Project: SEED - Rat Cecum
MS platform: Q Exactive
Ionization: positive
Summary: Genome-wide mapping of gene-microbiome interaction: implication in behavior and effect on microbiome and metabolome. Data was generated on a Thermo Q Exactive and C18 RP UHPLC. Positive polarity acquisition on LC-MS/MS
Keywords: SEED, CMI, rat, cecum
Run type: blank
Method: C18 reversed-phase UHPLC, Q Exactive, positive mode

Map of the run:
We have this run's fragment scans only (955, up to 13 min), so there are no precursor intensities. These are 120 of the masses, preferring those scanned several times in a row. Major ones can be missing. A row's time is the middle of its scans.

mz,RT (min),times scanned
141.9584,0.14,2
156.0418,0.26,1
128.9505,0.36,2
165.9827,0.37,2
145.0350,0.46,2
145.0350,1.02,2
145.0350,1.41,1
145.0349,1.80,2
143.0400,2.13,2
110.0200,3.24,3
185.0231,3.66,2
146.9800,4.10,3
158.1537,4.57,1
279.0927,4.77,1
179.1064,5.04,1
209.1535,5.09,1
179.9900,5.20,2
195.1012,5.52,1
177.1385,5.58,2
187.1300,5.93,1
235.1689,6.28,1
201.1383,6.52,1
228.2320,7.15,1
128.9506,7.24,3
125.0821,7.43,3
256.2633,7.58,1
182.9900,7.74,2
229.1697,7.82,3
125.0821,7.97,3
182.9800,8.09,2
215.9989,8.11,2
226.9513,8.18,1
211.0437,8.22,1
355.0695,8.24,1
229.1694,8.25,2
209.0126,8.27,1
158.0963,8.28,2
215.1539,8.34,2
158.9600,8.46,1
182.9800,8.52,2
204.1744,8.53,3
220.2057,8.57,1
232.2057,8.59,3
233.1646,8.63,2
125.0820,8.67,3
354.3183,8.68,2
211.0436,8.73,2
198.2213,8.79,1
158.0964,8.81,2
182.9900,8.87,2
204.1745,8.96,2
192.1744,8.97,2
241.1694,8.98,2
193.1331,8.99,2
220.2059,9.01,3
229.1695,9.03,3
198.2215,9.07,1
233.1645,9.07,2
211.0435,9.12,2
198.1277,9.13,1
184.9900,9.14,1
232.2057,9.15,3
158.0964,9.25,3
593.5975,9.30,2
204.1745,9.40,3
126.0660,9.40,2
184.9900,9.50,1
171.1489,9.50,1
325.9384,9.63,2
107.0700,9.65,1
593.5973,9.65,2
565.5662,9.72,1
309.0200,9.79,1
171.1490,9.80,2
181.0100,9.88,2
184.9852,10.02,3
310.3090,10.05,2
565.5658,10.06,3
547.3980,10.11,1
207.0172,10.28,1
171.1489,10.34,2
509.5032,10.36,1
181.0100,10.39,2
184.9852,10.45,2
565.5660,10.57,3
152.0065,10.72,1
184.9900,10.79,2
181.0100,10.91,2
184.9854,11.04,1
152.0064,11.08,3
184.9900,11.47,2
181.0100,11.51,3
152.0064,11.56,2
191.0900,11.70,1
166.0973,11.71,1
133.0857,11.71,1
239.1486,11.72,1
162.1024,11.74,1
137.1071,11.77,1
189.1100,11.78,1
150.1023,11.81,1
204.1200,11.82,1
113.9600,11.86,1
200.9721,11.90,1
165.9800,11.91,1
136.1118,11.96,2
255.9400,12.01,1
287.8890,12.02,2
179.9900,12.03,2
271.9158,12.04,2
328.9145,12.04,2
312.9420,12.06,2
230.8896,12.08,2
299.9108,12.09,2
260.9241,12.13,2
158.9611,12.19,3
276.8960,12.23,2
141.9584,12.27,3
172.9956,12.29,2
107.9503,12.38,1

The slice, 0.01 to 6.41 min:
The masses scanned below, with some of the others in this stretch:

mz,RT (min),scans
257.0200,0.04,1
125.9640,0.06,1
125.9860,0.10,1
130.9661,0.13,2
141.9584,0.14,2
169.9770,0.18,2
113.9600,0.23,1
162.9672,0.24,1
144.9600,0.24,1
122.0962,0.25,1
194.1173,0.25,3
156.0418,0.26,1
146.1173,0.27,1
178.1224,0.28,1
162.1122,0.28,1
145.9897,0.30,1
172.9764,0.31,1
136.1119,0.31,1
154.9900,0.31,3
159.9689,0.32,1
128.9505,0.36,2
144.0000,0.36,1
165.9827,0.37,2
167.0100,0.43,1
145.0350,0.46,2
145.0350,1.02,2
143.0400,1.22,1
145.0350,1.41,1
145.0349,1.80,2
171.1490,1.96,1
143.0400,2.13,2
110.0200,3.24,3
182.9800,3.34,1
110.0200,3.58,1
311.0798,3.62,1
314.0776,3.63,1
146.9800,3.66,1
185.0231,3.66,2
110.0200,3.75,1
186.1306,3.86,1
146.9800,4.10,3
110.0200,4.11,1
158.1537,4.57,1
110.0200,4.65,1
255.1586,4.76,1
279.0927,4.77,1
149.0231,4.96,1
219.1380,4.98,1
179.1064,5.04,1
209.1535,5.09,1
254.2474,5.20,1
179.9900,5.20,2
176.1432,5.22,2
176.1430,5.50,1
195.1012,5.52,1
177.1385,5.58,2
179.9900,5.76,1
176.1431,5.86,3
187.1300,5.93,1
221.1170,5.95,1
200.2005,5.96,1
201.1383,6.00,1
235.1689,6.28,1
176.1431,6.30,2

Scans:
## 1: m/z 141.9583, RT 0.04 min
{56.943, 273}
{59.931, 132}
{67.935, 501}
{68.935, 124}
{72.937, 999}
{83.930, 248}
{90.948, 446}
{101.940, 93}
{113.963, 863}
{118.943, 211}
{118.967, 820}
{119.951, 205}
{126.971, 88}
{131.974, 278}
Likely inorganic or metal-containing ion. (p = 0.80)

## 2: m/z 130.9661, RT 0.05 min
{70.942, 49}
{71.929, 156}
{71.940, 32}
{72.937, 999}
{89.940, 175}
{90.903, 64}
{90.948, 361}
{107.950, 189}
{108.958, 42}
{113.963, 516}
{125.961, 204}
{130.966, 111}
Likely inorganic or metal-containing ion. (p = 0.80)

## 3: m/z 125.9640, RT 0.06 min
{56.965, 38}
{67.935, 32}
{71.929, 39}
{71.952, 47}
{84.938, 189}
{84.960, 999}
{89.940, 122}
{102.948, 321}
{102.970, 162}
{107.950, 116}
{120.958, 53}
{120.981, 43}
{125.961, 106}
Likely inorganic or metal-containing ion. (p = 0.80)

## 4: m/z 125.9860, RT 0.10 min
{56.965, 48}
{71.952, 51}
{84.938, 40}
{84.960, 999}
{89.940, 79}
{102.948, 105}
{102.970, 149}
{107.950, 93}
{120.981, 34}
Likely inorganic or metal-containing ion. (p = 0.80)

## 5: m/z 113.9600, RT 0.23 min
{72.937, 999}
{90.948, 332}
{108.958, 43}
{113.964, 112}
Likely inorganic or metal-containing ion. (p = 0.80)

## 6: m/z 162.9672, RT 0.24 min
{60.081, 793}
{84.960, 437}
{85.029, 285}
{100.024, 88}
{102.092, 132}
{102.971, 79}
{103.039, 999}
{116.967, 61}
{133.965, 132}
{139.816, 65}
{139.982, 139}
Likely inorganic or metal-containing ion. This scan alone may not settle the call. (p = 0.78)

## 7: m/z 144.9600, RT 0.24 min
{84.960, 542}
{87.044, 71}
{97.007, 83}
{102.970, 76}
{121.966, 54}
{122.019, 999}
Likely inorganic or metal-containing ion. (p = 0.80)

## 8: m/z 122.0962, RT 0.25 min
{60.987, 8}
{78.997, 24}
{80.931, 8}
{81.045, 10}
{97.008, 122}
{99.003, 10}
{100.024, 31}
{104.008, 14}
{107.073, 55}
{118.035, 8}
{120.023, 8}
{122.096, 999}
Best ion formula, uncertain: C8H12N+.

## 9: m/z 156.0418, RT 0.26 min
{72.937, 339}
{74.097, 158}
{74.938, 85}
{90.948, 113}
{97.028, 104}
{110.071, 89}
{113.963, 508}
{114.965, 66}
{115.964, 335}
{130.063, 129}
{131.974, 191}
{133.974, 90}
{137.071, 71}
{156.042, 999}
Likely inorganic or metal-containing ion. This scan alone may not settle the call. (p = 0.78)

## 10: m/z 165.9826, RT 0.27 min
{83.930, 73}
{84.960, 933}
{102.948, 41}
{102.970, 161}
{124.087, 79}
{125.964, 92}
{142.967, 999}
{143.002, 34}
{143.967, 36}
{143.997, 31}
Likely inorganic or metal-containing ion. (p = 0.80)

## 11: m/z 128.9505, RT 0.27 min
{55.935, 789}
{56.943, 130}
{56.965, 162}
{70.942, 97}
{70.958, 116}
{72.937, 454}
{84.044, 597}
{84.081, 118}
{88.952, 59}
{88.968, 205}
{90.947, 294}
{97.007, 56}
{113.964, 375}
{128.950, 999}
Likely inorganic or metal-containing ion. (p = 0.80)

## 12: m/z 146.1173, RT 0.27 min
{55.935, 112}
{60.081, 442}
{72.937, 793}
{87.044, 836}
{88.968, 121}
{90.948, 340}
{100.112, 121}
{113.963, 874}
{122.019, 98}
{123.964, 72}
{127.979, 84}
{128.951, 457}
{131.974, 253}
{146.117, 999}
Composition C7H16NO2+; not identified further. Some main peaks are unassigned, so the spectrum may be mixed.

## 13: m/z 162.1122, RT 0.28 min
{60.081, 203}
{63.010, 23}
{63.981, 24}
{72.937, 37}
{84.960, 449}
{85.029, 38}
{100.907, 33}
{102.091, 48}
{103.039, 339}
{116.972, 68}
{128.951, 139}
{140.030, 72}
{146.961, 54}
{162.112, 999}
Composition C7H16NO3+; not identified further.

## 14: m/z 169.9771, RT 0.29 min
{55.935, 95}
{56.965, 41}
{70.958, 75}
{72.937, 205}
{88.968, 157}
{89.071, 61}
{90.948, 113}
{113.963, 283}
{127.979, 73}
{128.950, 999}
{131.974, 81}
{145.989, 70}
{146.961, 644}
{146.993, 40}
Likely inorganic or metal-containing ion. (p = 0.80)

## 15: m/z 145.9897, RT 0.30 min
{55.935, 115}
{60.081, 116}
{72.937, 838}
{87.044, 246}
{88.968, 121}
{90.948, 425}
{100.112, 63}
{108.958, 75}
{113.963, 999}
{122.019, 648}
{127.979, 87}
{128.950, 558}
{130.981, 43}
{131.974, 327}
Likely inorganic or metal-containing ion. (p = 0.80)

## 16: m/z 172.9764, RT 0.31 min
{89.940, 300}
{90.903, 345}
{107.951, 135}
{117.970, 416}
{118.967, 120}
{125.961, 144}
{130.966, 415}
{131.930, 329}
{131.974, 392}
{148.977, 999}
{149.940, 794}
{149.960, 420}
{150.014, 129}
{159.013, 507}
Likely inorganic or metal-containing ion. (p = 0.80)

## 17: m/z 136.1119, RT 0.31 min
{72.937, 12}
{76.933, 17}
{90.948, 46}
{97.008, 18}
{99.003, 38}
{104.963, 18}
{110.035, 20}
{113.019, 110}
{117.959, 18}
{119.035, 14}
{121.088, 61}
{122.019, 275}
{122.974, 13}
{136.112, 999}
Composition C9H14N+; not identified further.

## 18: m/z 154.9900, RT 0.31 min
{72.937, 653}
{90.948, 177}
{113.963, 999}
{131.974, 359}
Likely inorganic or metal-containing ion. (p = 0.80)

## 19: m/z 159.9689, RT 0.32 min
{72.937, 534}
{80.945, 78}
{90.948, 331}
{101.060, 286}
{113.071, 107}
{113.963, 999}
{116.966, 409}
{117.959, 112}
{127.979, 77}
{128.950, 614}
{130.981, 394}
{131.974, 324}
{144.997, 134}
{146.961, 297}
Likely inorganic or metal-containing ion. (p = 0.80)

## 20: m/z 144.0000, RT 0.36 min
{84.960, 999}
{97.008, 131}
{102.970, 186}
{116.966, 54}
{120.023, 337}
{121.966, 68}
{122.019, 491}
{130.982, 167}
Likely inorganic or metal-containing ion. (p = 0.80)

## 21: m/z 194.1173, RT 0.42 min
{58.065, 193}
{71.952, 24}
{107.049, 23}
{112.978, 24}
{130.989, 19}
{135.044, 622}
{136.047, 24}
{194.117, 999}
Tentatively (4-carboxyphenyl)methyl-trimethylazanium, C[N+](C)(C)Cc1ccc(C(=O)O)cc1 (C11H16NO2, [M]+). (p = 0.58).
Fragment ions: 194.117 precursor; 135.044 C8H7O2+; 58.065 C3H8N+
Candidates for C11H16NO2 [M]+, with the chance of each: 58% (4-carboxyphenyl)methyl-trimethylazanium, C[N+](C)(C)Cc1ccc(C(=O)O)cc1; 6% (3-carboxyphenyl)methyl-trimethylazanium, C[N+](C)(C)Cc1cccc(C(=O)O)c1; 36% other

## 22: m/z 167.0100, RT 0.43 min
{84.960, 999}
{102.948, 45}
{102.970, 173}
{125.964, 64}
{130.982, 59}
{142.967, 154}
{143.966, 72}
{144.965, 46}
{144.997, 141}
Likely inorganic or metal-containing ion. (p = 0.80)

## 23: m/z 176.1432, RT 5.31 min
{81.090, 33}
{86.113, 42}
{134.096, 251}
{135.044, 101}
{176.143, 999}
Composition C12H18N+; not identified further. (p = 0.98).
Fragment ions: 176.143 precursor; 134.096 C9H12N+

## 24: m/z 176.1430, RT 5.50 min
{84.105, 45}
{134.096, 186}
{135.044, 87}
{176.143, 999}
Composition C12H18N+; not identified further. (p = 0.97).
Fragment ions: 176.143 precursor; 134.096 C9H12N+

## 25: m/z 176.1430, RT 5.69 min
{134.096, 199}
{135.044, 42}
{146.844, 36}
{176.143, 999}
Composition C12H18N+; not identified further. (p = 0.97).
Fragment ions: 176.143 precursor; 134.096 C9H12N+

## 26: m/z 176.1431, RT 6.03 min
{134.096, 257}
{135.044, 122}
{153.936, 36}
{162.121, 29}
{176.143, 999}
Composition C12H18N+; not identified further. (p = 0.99).
Fragment ions: 176.143 precursor; 134.096 C9H12N+

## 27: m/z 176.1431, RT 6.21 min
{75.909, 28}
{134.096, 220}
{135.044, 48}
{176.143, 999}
Composition C12H18N+; not identified further. (p = 0.99).
Fragment ions: 176.143 precursor; 134.096 C9H12N+

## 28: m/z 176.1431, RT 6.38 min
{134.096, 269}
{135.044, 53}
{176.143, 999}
Composition C12H18N+; not identified further. (p = 0.99).
Fragment ions: 176.143 precursor; 134.096 C9H12N+

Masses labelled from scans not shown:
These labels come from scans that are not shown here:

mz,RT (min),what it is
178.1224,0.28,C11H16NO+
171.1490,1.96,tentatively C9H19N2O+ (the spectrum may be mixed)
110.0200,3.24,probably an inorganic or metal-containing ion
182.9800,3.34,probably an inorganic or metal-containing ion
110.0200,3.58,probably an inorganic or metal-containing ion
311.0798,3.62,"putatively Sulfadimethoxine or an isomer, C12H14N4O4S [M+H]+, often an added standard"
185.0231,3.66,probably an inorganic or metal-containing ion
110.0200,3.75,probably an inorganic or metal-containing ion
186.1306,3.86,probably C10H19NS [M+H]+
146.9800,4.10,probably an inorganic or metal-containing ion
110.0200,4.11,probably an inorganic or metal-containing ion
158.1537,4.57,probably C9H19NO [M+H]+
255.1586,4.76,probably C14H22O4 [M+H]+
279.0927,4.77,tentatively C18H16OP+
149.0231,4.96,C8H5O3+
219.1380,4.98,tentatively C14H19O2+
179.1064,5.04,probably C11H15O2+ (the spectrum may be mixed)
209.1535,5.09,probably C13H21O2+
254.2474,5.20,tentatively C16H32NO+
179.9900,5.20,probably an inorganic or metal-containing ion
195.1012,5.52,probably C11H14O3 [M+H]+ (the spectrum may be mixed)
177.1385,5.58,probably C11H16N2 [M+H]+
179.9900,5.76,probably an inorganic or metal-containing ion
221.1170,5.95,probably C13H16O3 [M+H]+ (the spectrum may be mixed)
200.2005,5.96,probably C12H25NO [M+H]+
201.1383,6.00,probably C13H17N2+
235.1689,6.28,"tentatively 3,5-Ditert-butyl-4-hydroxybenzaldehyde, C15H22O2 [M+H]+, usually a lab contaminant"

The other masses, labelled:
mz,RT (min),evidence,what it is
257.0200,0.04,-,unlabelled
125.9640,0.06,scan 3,probably an inorganic or metal-containing ion
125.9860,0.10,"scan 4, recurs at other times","probably an inorganic or metal-containing ion (perhaps background, or a peak's tail)"
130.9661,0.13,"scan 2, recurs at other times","probably an inorganic or metal-containing ion (perhaps background, or a peak's tail)"
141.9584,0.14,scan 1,probably an inorganic or metal-containing ion
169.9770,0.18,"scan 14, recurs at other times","probably an inorganic or metal-containing ion (perhaps background, or a peak's tail)"
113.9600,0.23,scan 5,probably an inorganic or metal-containing ion
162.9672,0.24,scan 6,probably an inorganic or metal-containing ion
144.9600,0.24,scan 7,probably an inorganic or metal-containing ion
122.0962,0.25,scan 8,tentatively C8H12N+
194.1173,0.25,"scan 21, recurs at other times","tentatively (4-carboxyphenyl)methyl-trimethylazanium, C11H16NO2 [M]+, usually a lab contaminant (perhaps background, or a peak's tail)"
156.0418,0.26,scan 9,probably an inorganic or metal-containing ion
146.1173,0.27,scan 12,probably C7H16NO2+ (the spectrum may be mixed)
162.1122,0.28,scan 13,probably C7H16NO3+
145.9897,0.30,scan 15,probably an inorganic or metal-containing ion
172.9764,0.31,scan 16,probably an inorganic or metal-containing ion
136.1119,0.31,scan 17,probably C9H14N+
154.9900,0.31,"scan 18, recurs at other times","probably an inorganic or metal-containing ion (perhaps background, or a peak's tail)"
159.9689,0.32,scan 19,probably an inorganic or metal-containing ion
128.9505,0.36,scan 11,probably an inorganic or metal-containing ion
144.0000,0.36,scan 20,probably an inorganic or metal-containing ion
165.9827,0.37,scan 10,probably an inorganic or metal-containing ion
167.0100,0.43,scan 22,probably an inorganic or metal-containing ion
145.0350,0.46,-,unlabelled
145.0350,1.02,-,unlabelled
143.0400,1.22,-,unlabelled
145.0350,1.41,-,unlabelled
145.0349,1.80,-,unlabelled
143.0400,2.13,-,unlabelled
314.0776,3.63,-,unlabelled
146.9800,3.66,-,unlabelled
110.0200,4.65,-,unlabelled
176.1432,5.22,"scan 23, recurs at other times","C12H18N+ (perhaps background, or a peak's tail)"
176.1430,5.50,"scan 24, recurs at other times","C12H18N+ (perhaps background, or a peak's tail)"
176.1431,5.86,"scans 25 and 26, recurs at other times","C12H18N+ (perhaps background, or a peak's tail)"
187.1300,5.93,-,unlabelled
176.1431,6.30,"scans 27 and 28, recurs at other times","C12H18N+ (perhaps background, or a peak's tail)"